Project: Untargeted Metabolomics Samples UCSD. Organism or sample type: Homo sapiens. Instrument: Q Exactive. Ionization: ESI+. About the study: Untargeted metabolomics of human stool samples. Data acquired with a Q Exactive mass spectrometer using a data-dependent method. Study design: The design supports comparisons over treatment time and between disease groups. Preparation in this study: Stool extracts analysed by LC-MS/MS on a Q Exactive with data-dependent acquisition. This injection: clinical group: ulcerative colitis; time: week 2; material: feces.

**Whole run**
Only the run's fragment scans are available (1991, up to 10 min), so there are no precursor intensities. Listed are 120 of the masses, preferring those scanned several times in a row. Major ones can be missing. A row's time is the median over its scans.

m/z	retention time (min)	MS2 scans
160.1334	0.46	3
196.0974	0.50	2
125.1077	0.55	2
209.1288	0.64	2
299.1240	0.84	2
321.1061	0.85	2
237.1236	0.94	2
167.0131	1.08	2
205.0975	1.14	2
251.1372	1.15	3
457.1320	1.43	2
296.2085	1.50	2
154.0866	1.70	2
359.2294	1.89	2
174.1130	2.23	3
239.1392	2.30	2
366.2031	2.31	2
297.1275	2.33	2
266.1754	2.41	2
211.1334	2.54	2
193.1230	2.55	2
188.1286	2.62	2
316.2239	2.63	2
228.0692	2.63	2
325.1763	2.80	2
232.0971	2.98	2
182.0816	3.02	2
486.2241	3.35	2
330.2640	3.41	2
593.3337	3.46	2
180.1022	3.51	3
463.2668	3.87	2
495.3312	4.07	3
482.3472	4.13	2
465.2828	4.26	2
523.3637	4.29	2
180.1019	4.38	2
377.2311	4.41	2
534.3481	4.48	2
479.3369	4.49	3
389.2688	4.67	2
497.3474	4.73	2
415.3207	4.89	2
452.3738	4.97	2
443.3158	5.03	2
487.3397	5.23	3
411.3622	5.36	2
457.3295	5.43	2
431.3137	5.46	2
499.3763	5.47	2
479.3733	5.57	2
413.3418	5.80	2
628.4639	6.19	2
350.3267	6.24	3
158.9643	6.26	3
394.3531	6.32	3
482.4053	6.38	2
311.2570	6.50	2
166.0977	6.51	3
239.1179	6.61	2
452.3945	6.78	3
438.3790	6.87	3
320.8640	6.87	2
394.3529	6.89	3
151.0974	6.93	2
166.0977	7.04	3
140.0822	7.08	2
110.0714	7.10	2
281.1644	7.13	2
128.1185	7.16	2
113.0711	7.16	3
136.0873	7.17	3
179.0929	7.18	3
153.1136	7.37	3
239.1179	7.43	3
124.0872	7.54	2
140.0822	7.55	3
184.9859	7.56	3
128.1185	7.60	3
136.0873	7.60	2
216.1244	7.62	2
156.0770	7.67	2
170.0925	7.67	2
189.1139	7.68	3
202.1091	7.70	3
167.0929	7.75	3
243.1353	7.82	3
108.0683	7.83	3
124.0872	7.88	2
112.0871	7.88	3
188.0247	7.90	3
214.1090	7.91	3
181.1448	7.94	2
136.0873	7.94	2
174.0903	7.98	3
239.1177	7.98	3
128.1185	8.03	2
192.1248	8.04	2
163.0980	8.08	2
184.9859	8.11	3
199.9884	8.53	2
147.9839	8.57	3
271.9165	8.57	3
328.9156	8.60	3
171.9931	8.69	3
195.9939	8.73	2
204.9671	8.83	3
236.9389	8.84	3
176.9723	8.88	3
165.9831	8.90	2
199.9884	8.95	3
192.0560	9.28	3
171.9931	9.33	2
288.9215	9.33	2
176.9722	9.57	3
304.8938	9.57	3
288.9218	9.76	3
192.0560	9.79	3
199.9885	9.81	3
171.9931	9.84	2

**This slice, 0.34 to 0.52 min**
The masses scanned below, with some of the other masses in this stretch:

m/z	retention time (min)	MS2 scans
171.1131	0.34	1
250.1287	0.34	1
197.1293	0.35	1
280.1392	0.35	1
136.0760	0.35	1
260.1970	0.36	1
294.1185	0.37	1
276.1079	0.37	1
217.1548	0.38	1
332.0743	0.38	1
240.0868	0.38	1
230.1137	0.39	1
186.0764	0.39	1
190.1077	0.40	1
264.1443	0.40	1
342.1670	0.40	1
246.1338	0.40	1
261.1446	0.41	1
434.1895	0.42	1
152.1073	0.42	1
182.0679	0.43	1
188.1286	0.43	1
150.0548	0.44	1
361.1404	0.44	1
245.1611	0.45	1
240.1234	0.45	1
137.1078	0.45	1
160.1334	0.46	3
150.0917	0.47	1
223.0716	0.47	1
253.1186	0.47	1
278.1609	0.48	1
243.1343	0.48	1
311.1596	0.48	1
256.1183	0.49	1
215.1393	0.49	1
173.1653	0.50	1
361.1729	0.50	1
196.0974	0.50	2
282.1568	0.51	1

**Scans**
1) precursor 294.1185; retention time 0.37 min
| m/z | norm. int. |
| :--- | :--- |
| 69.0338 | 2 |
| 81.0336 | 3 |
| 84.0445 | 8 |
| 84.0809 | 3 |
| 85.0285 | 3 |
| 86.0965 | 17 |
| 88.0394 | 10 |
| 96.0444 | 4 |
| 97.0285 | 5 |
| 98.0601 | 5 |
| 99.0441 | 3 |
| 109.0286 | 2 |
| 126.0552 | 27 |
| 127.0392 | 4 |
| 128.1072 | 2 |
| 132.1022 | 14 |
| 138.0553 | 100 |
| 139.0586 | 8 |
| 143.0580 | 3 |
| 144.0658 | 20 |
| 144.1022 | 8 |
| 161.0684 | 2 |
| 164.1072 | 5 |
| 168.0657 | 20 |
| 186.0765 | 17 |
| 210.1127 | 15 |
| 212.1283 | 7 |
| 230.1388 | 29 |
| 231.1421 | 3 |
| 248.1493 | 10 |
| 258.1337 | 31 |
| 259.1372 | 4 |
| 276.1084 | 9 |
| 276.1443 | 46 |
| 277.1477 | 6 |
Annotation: [M+H]+ of C11H19NO8; best candidate, uncertain: N-Acetylmuramic Acid, CC(=O)NC1C(O)OC(CO)C(O)C1OC(C)C(=O)O.
Annotated peaks:
- 276.1084: C11H18NO7+ (loss of H2O)
- 186.0765: C8H12NO4+ (loss of C3H8O4)
- 168.0657: C8H10NO3+
- 164.1072: C10H14NO+
- 144.1022: C7H14NO2+ (loss of C4H6O6)
- 144.0658: C6H10NO3+ (loss of C5H10O5)
- 138.0553: C7H8NO2+
- 132.1022: C6H14NO2+ (loss of C5H6O6)
- 127.0392: C6H7O3+ (loss of C5H13NO5)
- 126.0552: C6H8NO2+ (loss of C5H12O6)
- 98.0601: C5H8NO+ (loss of C6H12O7)
- 97.0285: C5H5O2+ (loss of C6H15NO6)
- 88.0394: C3H6NO2+
- 86.0965: C5H12N+
- 84.0445: C4H6NO+
Structure candidates for C11H19NO8 [M+H]+, most likely first:
- N-Acetylmuramic Acid, CC(=O)NC1C(O)OC(CO)C(O)C1OC(C)C(=O)O (68%)
- none of these (32%)

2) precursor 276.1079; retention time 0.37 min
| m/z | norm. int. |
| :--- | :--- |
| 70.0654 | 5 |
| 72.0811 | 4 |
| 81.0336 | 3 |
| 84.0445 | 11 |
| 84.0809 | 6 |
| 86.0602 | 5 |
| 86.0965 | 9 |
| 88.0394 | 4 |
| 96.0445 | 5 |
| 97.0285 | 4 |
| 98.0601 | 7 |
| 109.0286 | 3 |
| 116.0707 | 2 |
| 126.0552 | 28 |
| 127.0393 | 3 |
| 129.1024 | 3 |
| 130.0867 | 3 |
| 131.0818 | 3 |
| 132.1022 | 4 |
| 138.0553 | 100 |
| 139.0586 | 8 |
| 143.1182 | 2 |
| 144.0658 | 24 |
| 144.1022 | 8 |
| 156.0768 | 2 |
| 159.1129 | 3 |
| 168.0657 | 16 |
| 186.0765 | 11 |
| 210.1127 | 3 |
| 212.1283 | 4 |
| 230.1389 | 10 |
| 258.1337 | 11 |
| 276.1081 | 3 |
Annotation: Elutes with scan 1, and the two masses fit one molecule, C11H19NO8, as [M+H]+ there and [M+H-H2O]+ here. Likely N-Acetylmuramic Acid, CC(=O)NC1C(O)OC(CO)C(O)C1OC(C)C(=O)O (C11H19NO8, [M+H-H2O]+).
Annotated peaks:
- 276.1081: C11H18NO7+ precursor
- 186.0765: C8H12NO4+ (loss of C3H6O3)
- 168.0657: C8H10NO3+ (loss of C3H8O4)
- 144.1022: C7H14NO2+ (loss of C4H4O5)
- 144.0658: C6H10NO3+ (loss of C5H8O4)
- 138.0553: C7H8NO2+ (loss of C4H10O5)
- 132.1022: C6H14NO2+ (loss of C5H4O5)
- 126.0552: C6H8NO2+ (loss of C5H10O5)
- 98.0601: C5H8NO+ (loss of C6H10O6)
- 96.0445: C5H6NO+ (loss of C6H12O6)
- 86.0965: C5H12N+ (loss of C6H6O7)
- 86.0602: C4H8NO+ (loss of C7H10O6)
- 84.0809: C5H10N+ (loss of C6H8O7)
- 84.0445: C4H6NO+ (loss of C7H12O6)
- 72.0811: C4H10N+
- 70.0654: C4H8N+
Structure candidates, most likely first:
- N-Acetylmuramic Acid, CC(=O)NC1C(O)OC(CO)C(O)C1OC(C)C(=O)O as [M+H-H2O]+ (74%)
- CC(O)=NC1C2OCC(O2)C(O)C1OC(C)C(=O)O as [M+H]+ (13%)
- none of these (13%)

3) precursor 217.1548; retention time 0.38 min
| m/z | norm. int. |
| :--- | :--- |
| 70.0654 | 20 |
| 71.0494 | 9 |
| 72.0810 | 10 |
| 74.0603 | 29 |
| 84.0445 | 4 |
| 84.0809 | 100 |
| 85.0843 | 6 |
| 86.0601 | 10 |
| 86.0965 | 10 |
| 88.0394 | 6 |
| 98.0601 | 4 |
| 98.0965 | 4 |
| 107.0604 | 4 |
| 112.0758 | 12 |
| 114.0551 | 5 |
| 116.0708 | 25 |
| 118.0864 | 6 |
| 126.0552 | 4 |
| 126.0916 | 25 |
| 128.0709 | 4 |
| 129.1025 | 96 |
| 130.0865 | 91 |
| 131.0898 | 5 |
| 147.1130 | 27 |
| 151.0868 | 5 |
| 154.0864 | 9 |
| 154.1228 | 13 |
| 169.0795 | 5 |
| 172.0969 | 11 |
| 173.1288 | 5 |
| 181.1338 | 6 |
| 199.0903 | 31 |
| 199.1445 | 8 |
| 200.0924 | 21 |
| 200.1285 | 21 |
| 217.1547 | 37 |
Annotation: Level 3: C10H20N2O3 | [M+H]+ | Lys-C4:0 or isomer | CCCC(=O)NC(CCCCN)C(=O)O.
Annotated peaks:
- 217.1547: C10H21N2O3+ precursor
- 200.1285: C10H18NO3+ (loss of NH3)
- 199.1445: C10H19N2O2+ (loss of H2O)
- 181.1338: C10H17N2O+ (loss of 2 H2O)
- 154.1228: C9H16NO+ (loss of CH5NO2)
- 147.1130: C6H15N2O2+ (loss of C4H6O)
- 130.0865: C6H12NO2+ (loss of C4H9NO)
- 129.1025: C6H13N2O+ (loss of C4H8O2)
- 116.0708: C5H10NO2+ (loss of C5H11NO)
- 112.0758: C6H10NO+ (loss of C4H11NO2)
- 88.0394: C3H6NO2+ (loss of C7H15NO)
- 86.0965: C5H12N+ (loss of C5H9NO3)
- 84.0809: C5H10N+ (loss of C5H11NO3)
- 74.0603: C3H8NO+ (loss of C7H13NO2)
- 72.0810: C4H10N+ (loss of C6H11NO3)
- 71.0494: C4H7O+ (loss of C6H14N2O2)
- 70.0654: C4H8N+ (loss of C6H13NO3)

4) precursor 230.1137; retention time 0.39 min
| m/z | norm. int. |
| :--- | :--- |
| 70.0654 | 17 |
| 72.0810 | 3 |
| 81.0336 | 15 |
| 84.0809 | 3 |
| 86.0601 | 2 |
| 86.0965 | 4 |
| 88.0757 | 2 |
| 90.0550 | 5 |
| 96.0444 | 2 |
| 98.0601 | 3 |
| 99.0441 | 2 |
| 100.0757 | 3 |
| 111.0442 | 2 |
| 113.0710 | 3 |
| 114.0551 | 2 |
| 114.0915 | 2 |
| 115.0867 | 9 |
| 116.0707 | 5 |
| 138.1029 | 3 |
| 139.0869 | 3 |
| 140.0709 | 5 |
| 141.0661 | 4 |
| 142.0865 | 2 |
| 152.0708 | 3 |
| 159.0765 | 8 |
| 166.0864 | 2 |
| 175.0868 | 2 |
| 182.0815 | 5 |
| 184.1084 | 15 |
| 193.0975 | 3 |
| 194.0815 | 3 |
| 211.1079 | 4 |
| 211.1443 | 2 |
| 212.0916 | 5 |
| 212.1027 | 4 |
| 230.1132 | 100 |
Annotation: Likely formula C9H15N3O4 ([M+H]+, ion C9H16N3O4+).
Annotated peaks:
- 230.1132: C9H16N3O4+ precursor
- 212.1027: C9H14N3O3+ (loss of H2O)
- 184.1084: C8H14N3O2+ (loss of CH2O2)
- 159.0765: C6H11N2O3+ (loss of C3H5NO)
- 152.0708: C8H10NO2+ (loss of CH6N2O2)
- 142.0865: C7H12NO2+ (loss of C2H4N2O2)
- 141.0661: C6H9N2O2+ (loss of C3H7NO2)
- 140.0709: C7H10NO2+ (loss of C2H6N2O2)
- 139.0869: C7H11N2O+ (loss of C2H5NO3)
- 138.1029: C7H12N3+ (loss of C2H4O4)
- 116.0707: C5H10NO2+ (loss of C4H6N2O2)
- 115.0867: C5H11N2O+ (loss of C4H5NO3)
- 114.0915: C6H12NO+ (loss of C3H4N2O3)
- 114.0551: C5H8NO2+ (loss of C4H8N2O2)
- 113.0710: C5H9N2O+ (loss of C4H7NO3)
- 111.0442: C6H7O2+ (loss of C3H9N3O2)
- 100.0757: C5H10NO+ (loss of C4H6N2O3)
- 99.0441: C5H7O2+ (loss of C4H9N3O2)
- 98.0601: C5H8NO+ (loss of C4H8N2O3)
- 96.0444: C5H6NO+ (loss of C4H10N2O3)
- 90.0550: C3H8NO2+ (loss of C6H8N2O2)
- 88.0757: C4H10NO+ (loss of C5H6N2O3)
- 86.0965: C5H12N+ (loss of C4H4N2O4)
- 86.0601: C4H8NO+ (loss of C5H8N2O3)
- 84.0809: C5H10N+ (loss of C4H6N2O4)
- 81.0336: C5H5O+ (loss of C4H11N3O3)
- 72.0810: C4H10N+ (loss of C5H6N2O4)
- 70.0654: C4H8N+ (loss of C5H8N2O4)

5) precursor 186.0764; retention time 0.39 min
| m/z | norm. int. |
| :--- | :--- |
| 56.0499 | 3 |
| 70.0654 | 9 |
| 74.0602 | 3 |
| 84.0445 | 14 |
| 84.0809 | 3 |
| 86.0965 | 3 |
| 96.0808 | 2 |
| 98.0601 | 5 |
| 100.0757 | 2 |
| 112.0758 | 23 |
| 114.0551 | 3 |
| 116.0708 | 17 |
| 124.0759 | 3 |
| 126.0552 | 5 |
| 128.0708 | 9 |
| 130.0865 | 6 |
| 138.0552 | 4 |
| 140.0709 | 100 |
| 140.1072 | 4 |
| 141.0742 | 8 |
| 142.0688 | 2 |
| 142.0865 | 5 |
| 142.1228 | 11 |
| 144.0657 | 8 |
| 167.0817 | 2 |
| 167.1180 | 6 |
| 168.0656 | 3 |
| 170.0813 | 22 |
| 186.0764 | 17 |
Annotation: Composition C8H12NO4+; not identified further.
Annotated peaks:
- 186.0764: C8H12NO4+ precursor
- 144.0657: C6H10NO3+ (loss of C2H2O)
- 142.0865: C7H12NO2+ (loss of CO2)
- 140.0709: C7H10NO2+ (loss of CH2O2)
- 130.0865: C6H12NO2+ (loss of C2O2)
- 128.0708: C6H10NO2+ (loss of C2H2O2)
- 126.0552: C6H8NO2+ (loss of C2H4O2)
- 116.0708: C5H10NO2+ (loss of C3H2O2)
- 112.0758: C6H10NO+ (loss of C2H2O3)
- 98.0601: C5H8NO+ (loss of C3H4O3)
- 84.0445: C4H6NO+ (loss of C4H6O3)
- 70.0654: C4H8N+ (loss of C4H4O4)

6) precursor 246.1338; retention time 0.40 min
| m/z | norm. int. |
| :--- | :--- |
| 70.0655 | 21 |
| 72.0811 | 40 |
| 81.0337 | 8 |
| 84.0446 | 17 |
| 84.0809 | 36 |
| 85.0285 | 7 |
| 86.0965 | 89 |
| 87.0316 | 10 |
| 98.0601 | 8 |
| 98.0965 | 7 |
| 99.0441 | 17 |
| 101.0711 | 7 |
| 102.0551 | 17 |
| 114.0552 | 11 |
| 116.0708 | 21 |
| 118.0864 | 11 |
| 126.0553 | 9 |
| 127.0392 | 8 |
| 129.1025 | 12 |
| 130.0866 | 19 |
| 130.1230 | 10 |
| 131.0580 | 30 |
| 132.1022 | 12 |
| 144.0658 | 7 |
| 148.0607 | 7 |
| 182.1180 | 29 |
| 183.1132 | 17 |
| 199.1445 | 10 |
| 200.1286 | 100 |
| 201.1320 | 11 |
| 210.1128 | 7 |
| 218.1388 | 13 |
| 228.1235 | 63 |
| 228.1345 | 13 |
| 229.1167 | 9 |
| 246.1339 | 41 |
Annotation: Composition C11H20NO5+; not identified further.
Annotated peaks:
- 246.1339: C11H20NO5+ precursor
- 228.1235: C11H18NO4+ (loss of H2O)
- 218.1388: C10H20NO4+ (loss of CO)
- 210.1128: C11H16NO3+ (loss of 2 H2O)
- 200.1286: C10H18NO3+ (loss of CH2O2)
- 182.1180: C10H16NO2+ (loss of CH2O2 + H2O)
- 148.0607: C5H10NO4+ (loss of C6H10O)
- 144.0658: C6H10NO3+ (loss of C5H10O2)
- 132.1022: C6H14NO2+ (loss of C5H6O3)
- 130.1230: C7H16NO+ (loss of C4H4O4)
- 130.0866: C6H12NO2+ (loss of C5H8O3)
- 127.0392: C6H7O3+ (loss of C5H13NO2)
- 126.0553: C6H8NO2+ (loss of C5H12O3)
- 118.0864: C5H12NO2+ (loss of C6H8O3)
- 116.0708: C5H10NO2+ (loss of C6H10O3)
- 114.0552: C5H8NO2+ (loss of C6H12O3)
- 102.0551: C4H8NO2+ (loss of C7H12O3)
- 99.0441: C5H7O2+ (loss of C6H13NO3)
- 98.0965: C6H12N+ (loss of C5H8O5)
- 98.0601: C5H8NO+ (loss of C6H12O4)
- 86.0965: C5H12N+ (loss of C6H8O5)
- 85.0285: C4H5O2+ (loss of C7H15NO3)
- 84.0809: C5H10N+ (loss of C6H10O5)
- 84.0446: C4H6NO+ (loss of C7H14O4)
- 81.0337: C5H5O+ (loss of C6H15NO4)
- 72.0811: C4H10N+ (loss of C7H10O5)
- 70.0655: C4H8N+ (loss of C7H12O5)

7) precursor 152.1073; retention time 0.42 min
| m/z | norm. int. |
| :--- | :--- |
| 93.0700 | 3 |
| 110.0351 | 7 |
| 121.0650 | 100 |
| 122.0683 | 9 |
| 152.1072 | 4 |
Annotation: Composition C9H14NO+; not identified further.
Annotated peaks:
- 152.1072: C9H14NO+ precursor
- 121.0650: C8H9O+ (loss of CH5N)

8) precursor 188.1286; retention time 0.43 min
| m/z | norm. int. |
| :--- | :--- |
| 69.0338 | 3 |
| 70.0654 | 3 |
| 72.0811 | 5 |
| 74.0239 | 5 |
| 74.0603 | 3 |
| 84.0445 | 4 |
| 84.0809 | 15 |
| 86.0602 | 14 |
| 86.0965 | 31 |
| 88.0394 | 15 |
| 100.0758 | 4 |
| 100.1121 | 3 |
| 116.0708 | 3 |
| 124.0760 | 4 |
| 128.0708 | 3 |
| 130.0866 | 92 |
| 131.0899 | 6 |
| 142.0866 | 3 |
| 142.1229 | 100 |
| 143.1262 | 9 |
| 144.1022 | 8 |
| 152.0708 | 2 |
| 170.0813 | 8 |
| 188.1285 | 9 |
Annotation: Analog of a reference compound (CCCCNC(CC(=O)O)C(=O)O); mass difference -1.9793, +CH2 -O. That gives C9H17NO3 ([M+H]+). The link is tentative.
Annotated peaks:
- 188.1285: C9H18NO3+ precursor
- 144.1022: C7H14NO2+ (loss of C2H4O)
- 142.1229: C8H16NO+ (loss of CH2O2)
- 130.0866: C6H12NO2+ (loss of C3H6O)
- 100.0758: C5H10NO+ (loss of C4H8O2)
- 88.0394: C3H6NO2+ (loss of C6H12O)
- 86.0602: C4H8NO+ (loss of C5H10O2)
- 84.0809: C5H10N+ (loss of C4H8O3)
- 74.0239: C2H4NO2+ (loss of C7H14O)

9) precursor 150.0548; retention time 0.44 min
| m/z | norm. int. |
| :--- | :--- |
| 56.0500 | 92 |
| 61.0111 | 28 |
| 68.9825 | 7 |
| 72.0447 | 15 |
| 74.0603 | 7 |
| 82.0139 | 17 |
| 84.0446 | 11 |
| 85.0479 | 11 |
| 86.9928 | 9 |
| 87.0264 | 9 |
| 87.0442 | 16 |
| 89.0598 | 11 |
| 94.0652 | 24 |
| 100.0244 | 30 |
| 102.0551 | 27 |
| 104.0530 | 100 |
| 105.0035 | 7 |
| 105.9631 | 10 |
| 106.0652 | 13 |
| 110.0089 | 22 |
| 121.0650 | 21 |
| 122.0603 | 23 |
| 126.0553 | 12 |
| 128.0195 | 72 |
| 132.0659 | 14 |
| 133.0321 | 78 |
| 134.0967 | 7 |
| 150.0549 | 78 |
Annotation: Ion formula probably C8H8NO2+. Possibly formed in the source.

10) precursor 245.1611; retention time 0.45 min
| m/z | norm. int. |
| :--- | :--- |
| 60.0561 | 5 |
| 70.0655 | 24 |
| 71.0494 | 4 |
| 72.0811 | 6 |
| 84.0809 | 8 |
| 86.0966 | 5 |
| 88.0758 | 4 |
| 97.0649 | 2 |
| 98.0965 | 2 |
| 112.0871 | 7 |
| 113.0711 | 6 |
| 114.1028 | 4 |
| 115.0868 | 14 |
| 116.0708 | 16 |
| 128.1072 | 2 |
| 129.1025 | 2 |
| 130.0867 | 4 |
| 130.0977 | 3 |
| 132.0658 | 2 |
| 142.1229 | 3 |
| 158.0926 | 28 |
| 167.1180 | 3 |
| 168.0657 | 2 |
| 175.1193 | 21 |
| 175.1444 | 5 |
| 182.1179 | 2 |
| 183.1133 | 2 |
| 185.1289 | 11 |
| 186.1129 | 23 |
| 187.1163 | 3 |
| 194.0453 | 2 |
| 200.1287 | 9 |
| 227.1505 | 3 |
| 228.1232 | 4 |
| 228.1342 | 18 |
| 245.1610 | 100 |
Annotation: Putatively C4:0 N-Acyl Arginine (C10H20N4O3, [M+H]+): CCCC(=O)NC(CCCN=C(N)N)C(=O)O Regioisomers cannot be ruled out by MS2.
Annotated peaks:
- 245.1610: C10H21N4O3+ precursor
- 228.1342: C10H18N3O3+ (loss of NH3)
- 227.1505: C10H19N4O2+ (loss of H2O)
- 186.1129: C9H16NO3+ (piece *CCCC(NC(=O)CCC)C(=O)O)
- 185.1289: C9H17N2O2+ (loss of CH4N2O)
- 175.1193: C6H15N4O2+ (piece *NC(CCCN=C(N)N)C(=O)O)
- 167.1180: C9H15N2O+ (loss of CH6N2O2)
- 158.0926: C6H12N3O2+ (piece *C(CCCN=C(N)N)C(=O)O)
- 142.1229: C8H16NO+ (loss of C2H5N3O2)
- 130.0977: C5H12N3O+ (loss of C5H9NO2)
- 116.0708: C5H10NO2+ (loss of C5H11N3O)
- 115.0868: C5H11N2O+ (loss of C5H10N2O2)
- 114.1028: C5H12N3+ (loss of C5H9NO3)
- 113.0711: C5H9N2O+ (loss of C5H12N2O2)
- 112.0871: C5H10N3+ (loss of C5H11NO3)
- 88.0758: C4H10NO+ (piece *NC(=O)CCC)
- 72.0811: C4H10N+ (loss of C6H11N3O3)
- 71.0494: C4H7O+ (piece *C(=O)CCC)
- 70.0655: C4H8N+ (loss of C6H13N3O3)

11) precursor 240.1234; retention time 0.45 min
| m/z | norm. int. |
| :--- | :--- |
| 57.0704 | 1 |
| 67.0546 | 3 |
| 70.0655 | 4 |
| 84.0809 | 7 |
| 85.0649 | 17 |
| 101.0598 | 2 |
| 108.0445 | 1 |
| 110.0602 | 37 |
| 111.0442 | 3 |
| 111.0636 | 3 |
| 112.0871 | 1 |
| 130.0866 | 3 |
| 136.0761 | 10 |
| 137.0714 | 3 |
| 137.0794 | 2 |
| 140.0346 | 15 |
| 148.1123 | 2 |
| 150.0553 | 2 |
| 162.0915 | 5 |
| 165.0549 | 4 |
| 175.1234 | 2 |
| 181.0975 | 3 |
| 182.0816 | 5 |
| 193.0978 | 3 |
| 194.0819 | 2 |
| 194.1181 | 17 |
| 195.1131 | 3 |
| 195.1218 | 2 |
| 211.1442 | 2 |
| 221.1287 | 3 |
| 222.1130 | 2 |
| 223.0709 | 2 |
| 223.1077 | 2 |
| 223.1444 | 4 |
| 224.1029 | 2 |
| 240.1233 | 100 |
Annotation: Likely formula C12H17NO4 ([M+H]+, ion C12H18NO4+).
Annotated peaks:
- 240.1233: C12H18NO4+ precursor
- 222.1130: C12H16NO3+ (loss of H2O)
- 194.1181: C11H16NO2+ (loss of CH2O2)
- 194.0819: C10H12NO3+ (loss of C2H6O)
- 182.0816: C9H12NO3+ (loss of C3H6O)
- 165.0549: C9H9O3+ (loss of C3H9NO)
- 162.0915: C10H12NO+ (loss of C2H6O3)
- 150.0553: C8H8NO2+ (loss of C4H10O2)
- 148.1123: C10H14N+ (loss of C2H4O4)
- 140.0346: C6H6NO3+ (loss of C6H12O)
- 136.0761: C8H10NO+ (loss of C4H8O3)
- 130.0866: C6H12NO2+ (loss of C6H6O2)
- 111.0442: C6H7O2+ (loss of C6H11NO2)
- 110.0602: C6H8NO+ (loss of C6H10O3)
- 101.0598: C5H9O2+ (loss of C7H9NO2)
- 85.0649: C5H9O+ (loss of C7H9NO3)
- 84.0809: C5H10N+ (loss of C7H8O4)
- 70.0655: C4H8N+ (loss of C8H10O4)
- 67.0546: C5H7+ (loss of C7H11NO4)
Structure candidates for C12H17NO4 [M+H]+, most likely first:
- CC(CO)NC(Cc1ccc(O)cc1)C(=O)O (20%)
- none of these (80%)

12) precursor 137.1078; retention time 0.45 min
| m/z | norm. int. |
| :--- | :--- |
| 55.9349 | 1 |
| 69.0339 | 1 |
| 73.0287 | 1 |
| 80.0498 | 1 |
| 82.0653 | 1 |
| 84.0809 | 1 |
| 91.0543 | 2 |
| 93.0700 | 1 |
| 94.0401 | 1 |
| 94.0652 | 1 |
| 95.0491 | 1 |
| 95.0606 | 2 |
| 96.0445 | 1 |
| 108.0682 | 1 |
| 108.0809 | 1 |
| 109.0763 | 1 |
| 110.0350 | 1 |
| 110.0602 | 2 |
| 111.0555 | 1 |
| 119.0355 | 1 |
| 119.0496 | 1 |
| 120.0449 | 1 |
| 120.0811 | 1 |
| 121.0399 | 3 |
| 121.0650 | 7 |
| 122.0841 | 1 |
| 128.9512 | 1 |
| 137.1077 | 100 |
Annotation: Composition C8H13N2+; not identified further.

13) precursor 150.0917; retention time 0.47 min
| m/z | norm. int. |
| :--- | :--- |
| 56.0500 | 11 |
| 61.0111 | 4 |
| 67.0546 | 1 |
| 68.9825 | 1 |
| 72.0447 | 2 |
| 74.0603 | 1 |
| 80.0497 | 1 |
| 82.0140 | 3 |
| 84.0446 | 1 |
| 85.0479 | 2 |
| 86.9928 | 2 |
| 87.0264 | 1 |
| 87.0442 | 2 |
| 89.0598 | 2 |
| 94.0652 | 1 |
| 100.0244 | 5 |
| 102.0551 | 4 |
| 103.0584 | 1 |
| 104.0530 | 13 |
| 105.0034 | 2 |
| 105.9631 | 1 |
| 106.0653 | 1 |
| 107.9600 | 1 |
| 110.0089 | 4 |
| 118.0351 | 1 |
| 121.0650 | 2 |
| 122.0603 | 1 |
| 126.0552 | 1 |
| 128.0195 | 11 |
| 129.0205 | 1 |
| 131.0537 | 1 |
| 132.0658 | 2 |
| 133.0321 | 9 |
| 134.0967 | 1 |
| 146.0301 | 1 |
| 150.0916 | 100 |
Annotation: Ion formula probably C9H12NO+. Another ion of the same compound would help confirm this.

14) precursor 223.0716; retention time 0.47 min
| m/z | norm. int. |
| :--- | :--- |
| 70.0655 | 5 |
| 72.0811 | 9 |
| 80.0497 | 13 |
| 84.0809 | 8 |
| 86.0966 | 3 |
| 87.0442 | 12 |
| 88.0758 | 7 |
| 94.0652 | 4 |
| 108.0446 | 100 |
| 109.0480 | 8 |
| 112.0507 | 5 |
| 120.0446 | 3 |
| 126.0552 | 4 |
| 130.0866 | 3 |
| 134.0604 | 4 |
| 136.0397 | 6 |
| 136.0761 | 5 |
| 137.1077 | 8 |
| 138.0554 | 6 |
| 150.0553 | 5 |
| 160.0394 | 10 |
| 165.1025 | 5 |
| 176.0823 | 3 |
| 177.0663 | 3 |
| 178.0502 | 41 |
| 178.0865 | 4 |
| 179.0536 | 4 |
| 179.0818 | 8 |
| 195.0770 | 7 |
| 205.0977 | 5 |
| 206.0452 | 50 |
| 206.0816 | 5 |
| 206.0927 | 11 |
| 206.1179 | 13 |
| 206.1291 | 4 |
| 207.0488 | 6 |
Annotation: Composition C10H11N2O4+; not identified further.
Annotated peaks:
- 206.0452: C10H8NO4+ (loss of NH3)
- 195.0770: C9H11N2O3+ (loss of CO)
- 179.0818: C9H11N2O2+ (loss of CO2)
- 178.0502: C9H8NO3+ (loss of CH3NO)
- 160.0394: C9H6NO2+ (loss of CH5NO2)
- 150.0553: C8H8NO2+ (loss of C2H3NO2)
- 138.0554: C7H8NO2+ (loss of C3H3NO2)
- 136.0761: C8H10NO+ (loss of C2HNO3)
- 136.0397: C7H6NO2+ (loss of C3H5NO2)
- 134.0604: C8H8NO+ (loss of C2H3NO3)
- 108.0446: C6H6NO+ (loss of C4H5NO3)
- 87.0442: C4H7O2+ (loss of C6H4N2O2)
- 80.0497: C5H6N+ (loss of C5H5NO4)
- 70.0655: C4H8N+ (loss of C6H3NO4)

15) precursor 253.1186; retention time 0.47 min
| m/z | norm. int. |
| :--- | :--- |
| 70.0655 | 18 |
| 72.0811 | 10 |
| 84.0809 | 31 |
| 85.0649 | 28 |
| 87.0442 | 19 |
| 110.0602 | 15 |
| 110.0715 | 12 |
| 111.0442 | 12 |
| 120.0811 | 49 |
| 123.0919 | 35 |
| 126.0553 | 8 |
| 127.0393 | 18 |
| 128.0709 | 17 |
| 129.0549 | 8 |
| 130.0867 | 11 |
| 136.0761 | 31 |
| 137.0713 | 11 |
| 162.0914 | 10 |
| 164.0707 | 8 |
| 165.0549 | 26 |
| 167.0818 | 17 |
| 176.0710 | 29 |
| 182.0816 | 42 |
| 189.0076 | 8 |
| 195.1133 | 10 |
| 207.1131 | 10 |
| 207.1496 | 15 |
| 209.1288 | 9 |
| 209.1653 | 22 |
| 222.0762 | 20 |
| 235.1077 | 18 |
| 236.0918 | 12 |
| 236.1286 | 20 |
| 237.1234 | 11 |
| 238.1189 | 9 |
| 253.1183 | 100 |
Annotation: Composition C12H17N2O4+; not identified further.
Annotated peaks:
- 253.1183: C12H17N2O4+ precursor
- 236.0918: C12H14NO4+ (loss of NH3)
- 235.1077: C12H15N2O3+ (loss of H2O)
- 222.0762: C11H12NO4+ (loss of CH5N)
- 209.1288: C11H17N2O2+ (loss of CO2)
- 207.1131: C11H15N2O2+ (loss of CH2O2)
- 195.1133: C10H15N2O2+ (loss of C2H2O2)
- 182.0816: C9H12NO3+ (loss of C3H5NO)
- 176.0710: C10H10NO2+ (loss of C2H7NO2)
- 167.0818: C8H11N2O2+ (loss of C4H6O2)
- 165.0549: C9H9O3+ (loss of C3H8N2O)
- 164.0707: C9H10NO2+ (loss of C3H7NO2)
- 162.0914: C10H12NO+ (loss of C2H5NO3)
- 137.0713: C7H9N2O+ (loss of C5H8O3)
- 136.0761: C8H10NO+ (loss of C4H7NO3)
- 130.0867: C6H12NO2+ (loss of C6H5NO2)
- 129.0549: C6H9O3+ (loss of C6H8N2O)
- 128.0709: C6H10NO2+ (loss of C6H7NO2)
- 127.0393: C6H7O3+ (loss of C6H10N2O)
- 126.0553: C6H8NO2+ (loss of C6H9NO2)
- 123.0919: C7H11N2+ (loss of C5H6O4)
- 120.0811: C8H10N+ (loss of C4H7NO4)
- 111.0442: C6H7O2+ (loss of C6H10N2O2)
- 110.0602: C6H8NO+ (loss of C6H9NO3)
- 87.0442: C4H7O2+ (loss of C8H10N2O2)
- 85.0649: C5H9O+ (loss of C7H8N2O3)
- 84.0809: C5H10N+ (loss of C7H7NO4)
- 72.0811: C4H10N+ (loss of C8H7NO4)
- 70.0655: C4H8N+ (loss of C8H9NO4)

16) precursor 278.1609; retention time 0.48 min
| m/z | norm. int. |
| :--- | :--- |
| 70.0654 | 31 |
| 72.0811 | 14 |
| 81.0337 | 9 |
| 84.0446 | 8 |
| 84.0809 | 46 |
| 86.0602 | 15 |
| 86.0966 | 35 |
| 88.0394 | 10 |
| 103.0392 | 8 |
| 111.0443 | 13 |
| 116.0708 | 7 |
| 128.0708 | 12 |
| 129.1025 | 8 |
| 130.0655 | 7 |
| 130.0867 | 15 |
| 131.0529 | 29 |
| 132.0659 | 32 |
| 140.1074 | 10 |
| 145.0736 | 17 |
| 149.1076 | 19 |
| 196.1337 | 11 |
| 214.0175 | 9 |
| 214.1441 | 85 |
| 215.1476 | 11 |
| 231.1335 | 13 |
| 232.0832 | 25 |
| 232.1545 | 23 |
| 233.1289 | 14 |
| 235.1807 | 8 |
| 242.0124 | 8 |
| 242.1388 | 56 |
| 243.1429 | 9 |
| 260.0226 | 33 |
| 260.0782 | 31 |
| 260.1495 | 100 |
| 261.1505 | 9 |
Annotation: Likely formula C12H23NO6 ([M+H]+, ion C12H24NO6+).
Annotated peaks:
- 260.1495: C12H22NO5+ (loss of H2O)
- 242.1388: C12H20NO4+ (loss of 2 H2O)
- 232.1545: C11H22NO4+ (loss of CH2O2)
- 214.1441: C11H20NO3+ (loss of CH2O2 + H2O)
- 196.1337: C11H18NO2+
- 140.1074: C8H14NO+ (loss of C4H10O5)
- 132.0659: C5H10NO3+ (loss of C7H14O3)
- 130.0867: C6H12NO2+ (loss of C6H12O4)
- 130.0655: C9H8N+
- 128.0708: C6H10NO2+ (loss of C6H14O4)
- 116.0708: C5H10NO2+ (loss of C7H14O4)
- 111.0443: C6H7O2+
- 103.0392: C4H7O3+ (loss of C8H17NO3)
- 88.0394: C3H6NO2+ (loss of C9H18O4)
- 86.0966: C5H12N+ (loss of C7H12O6)
- 86.0602: C4H8NO+ (loss of C8H16O5)
- 84.0809: C5H10N+ (loss of C7H14O6)
- 84.0446: C4H6NO+ (loss of C8H18O5)
- 81.0337: C5H5O+
- 72.0811: C4H10N+
- 70.0654: C4H8N+

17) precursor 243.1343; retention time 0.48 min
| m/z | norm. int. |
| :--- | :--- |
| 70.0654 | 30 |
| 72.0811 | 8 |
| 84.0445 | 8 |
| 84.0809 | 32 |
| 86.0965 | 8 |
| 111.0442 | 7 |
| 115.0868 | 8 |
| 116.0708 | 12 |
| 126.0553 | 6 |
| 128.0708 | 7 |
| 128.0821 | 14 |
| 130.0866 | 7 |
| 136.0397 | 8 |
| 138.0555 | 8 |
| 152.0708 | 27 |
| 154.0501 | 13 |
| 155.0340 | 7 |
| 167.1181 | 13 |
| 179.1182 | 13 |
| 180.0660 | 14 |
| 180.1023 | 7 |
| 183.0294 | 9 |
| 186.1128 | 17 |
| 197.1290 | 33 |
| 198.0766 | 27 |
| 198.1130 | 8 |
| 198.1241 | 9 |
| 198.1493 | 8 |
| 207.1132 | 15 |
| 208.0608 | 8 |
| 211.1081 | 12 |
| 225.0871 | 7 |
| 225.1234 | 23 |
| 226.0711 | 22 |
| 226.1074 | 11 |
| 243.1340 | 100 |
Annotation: Composition C11H19N2O4+; not identified further.
Annotated peaks:
- 243.1340: C11H19N2O4+ precursor
- 226.1074: C11H16NO4+ (loss of NH3)
- 225.1234: C11H17N2O3+ (loss of H2O)
- 211.1081: C10H15N2O3+ (loss of CH4O)
- 207.1132: C11H15N2O2+ (loss of 2 H2O)
- 198.1130: C10H16NO3+ (loss of CH3NO)
- 198.0766: C9H12NO4+ (loss of C2H7N)
- 197.1290: C10H17N2O2+ (loss of CH2O2)
- 186.1128: C9H16NO3+ (loss of C2H3NO)
- 180.1023: C10H14NO2+ (loss of CH5NO2)
- 180.0660: C9H10NO3+
- 179.1182: C10H15N2O+ (loss of CH2O2 + H2O)
- 167.1181: C9H15N2O+ (loss of C2H4O3)
- 155.0340: C7H7O4+ (loss of C4H12N2)
- 154.0501: C7H8NO3+ (loss of C4H11NO)
- 152.0708: C8H10NO2+ (loss of C3H9NO2)
- 138.0555: C7H8NO2+ (loss of C4H11NO2)
- 130.0866: C6H12NO2+ (loss of C5H7NO2)
- 128.0708: C6H10NO2+ (loss of C5H9NO2)
- 126.0553: C6H8NO2+ (loss of C5H11NO2)
- 116.0708: C5H10NO2+ (loss of C6H9NO2)
- 115.0868: C5H11N2O+ (loss of C6H8O3)
- 111.0442: C6H7O2+ (loss of C5H12N2O2)
- 86.0965: C5H12N+ (loss of C6H7NO4)
- 84.0809: C5H10N+ (loss of C6H9NO4)
- 84.0445: C4H6NO+ (loss of C7H13NO3)
- 72.0811: C4H10N+ (loss of C7H9NO4)
- 70.0654: C4H8N+ (loss of C7H11NO4)

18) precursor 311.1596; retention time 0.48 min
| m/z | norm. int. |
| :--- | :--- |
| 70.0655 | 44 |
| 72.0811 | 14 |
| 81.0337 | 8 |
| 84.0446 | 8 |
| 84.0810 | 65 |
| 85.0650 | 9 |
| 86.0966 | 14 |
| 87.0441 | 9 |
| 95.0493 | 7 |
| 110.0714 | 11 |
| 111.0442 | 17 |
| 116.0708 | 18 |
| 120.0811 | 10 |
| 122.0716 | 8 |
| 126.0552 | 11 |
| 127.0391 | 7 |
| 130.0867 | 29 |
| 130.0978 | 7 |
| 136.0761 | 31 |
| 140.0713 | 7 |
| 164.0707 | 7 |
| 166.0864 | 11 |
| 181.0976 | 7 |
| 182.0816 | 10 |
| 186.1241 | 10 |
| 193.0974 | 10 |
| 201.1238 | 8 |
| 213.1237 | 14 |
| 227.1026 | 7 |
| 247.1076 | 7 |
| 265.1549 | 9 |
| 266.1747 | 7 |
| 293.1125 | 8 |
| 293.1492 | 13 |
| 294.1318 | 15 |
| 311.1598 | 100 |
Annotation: Ion formula probably C15H23N2O5+.
Annotated peaks:
- 311.1598: C15H23N2O5+ precursor
- 293.1492: C15H21N2O4+ (loss of H2O)
- 265.1549: C14H21N2O3+ (loss of CH2O2)
- 247.1076: C13H15N2O3+
- 227.1026: C10H15N2O4+ (loss of C5H8O)
- 213.1237: C10H17N2O3+ (loss of C5H6O2)
- 201.1238: C9H17N2O3+ (loss of C6H6O2)
- 193.0974: C10H13N2O2+ (loss of C5H10O3)
- 182.0816: C9H12NO3+ (loss of C6H11NO2)
- 181.0976: C9H13N2O2+ (loss of C6H10O3)
- 166.0864: C9H12NO2+ (loss of C6H11NO3)
- 164.0707: C9H10NO2+ (loss of C6H13NO3)
- 140.0713: C7H10NO2+ (loss of C8H13NO3)
- 136.0761: C8H10NO+ (loss of C7H13NO4)
- 130.0867: C6H12NO2+ (loss of C9H11NO3)
- 127.0391: C6H7O3+ (loss of C9H16N2O2)
- 126.0552: C6H8NO2+ (loss of C9H15NO3)
- 120.0811: C8H10N+ (loss of C7H13NO5)
- 116.0708: C5H10NO2+ (loss of C10H13NO3)
- 111.0442: C6H7O2+
- 95.0493: C6H7O+
- 87.0441: C4H7O2+
- 86.0966: C5H12N+
- 85.0650: C5H9O+
- 84.0810: C5H10N+
- 84.0446: C4H6NO+
- 81.0337: C5H5O+
- 72.0811: C4H10N+
- 70.0655: C4H8N+
Structure candidates for C15H22N2O5 [M+H]+, most likely first:
- NCCCCC(NC(Cc1ccc(O)cc1)C(=O)O)C(=O)O (43%)
- NC(CCCCNC(Cc1ccc(O)cc1)C(=O)O)C(=O)O (14%)
- none of these (43%)

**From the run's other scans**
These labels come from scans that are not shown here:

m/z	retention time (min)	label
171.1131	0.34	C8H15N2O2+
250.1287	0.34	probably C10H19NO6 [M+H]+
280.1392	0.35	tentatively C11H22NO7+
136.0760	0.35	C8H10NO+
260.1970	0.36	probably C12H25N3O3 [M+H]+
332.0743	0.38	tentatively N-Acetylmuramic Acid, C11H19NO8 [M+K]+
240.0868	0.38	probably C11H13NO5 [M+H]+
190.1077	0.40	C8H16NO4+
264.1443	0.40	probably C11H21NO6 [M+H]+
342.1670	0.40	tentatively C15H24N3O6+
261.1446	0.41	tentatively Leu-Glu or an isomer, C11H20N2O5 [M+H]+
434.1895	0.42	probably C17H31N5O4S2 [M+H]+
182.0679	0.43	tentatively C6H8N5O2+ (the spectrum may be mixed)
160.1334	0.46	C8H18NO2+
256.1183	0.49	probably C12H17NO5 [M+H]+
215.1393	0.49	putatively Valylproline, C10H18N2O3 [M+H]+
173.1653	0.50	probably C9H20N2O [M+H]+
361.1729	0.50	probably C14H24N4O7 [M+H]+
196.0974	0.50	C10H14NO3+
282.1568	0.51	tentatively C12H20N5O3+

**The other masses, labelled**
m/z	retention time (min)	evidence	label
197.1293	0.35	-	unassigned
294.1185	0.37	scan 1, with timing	probably [M+H]+ of the molecule that gives 276.1079 (likely N-Acetylmuramic Acid)
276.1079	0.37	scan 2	likely N-Acetylmuramic Acid, C11H19NO8 [M+H-H2O]+
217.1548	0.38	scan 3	tentatively Lys-C4:0 or an isomer, C10H20N2O3 [M+H]+
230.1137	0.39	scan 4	probably C9H15N3O4 [M+H]+
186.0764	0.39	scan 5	C8H12NO4+
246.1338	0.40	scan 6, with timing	probably [M+H-H2O]+ of the molecule that gives 264.1443 (C11H21NO6)
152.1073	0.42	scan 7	C9H14NO+
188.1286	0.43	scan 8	probably C9H17NO3 [M+H]+
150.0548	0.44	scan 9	tentatively C8H8NO2+
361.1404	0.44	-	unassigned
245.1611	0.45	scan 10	putatively C4:0 N-Acyl Arginine, C10H20N4O3 [M+H]+
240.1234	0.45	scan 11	probably C12H17NO4 [M+H]+
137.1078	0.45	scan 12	probably C8H13N2+
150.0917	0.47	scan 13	tentatively C9H12NO+
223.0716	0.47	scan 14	C10H11N2O4+
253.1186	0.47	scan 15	C12H17N2O4+
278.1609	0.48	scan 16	probably C12H23NO6 [M+H]+
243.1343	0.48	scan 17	C11H19N2O4+
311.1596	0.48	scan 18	tentatively C15H23N2O5+

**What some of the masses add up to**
- At 0.37 min, 2 masses probably come from one molecule, likely N-Acetylmuramic Acid (C11H19NO8): 276.1079 [M+H-H2O]+ and 294.1185 [M+H]+.
- At 0.40 min, 2 masses probably come from one molecule, C11H21NO6: 264.1443 [M+H]+ and 246.1338 [M+H-H2O]+.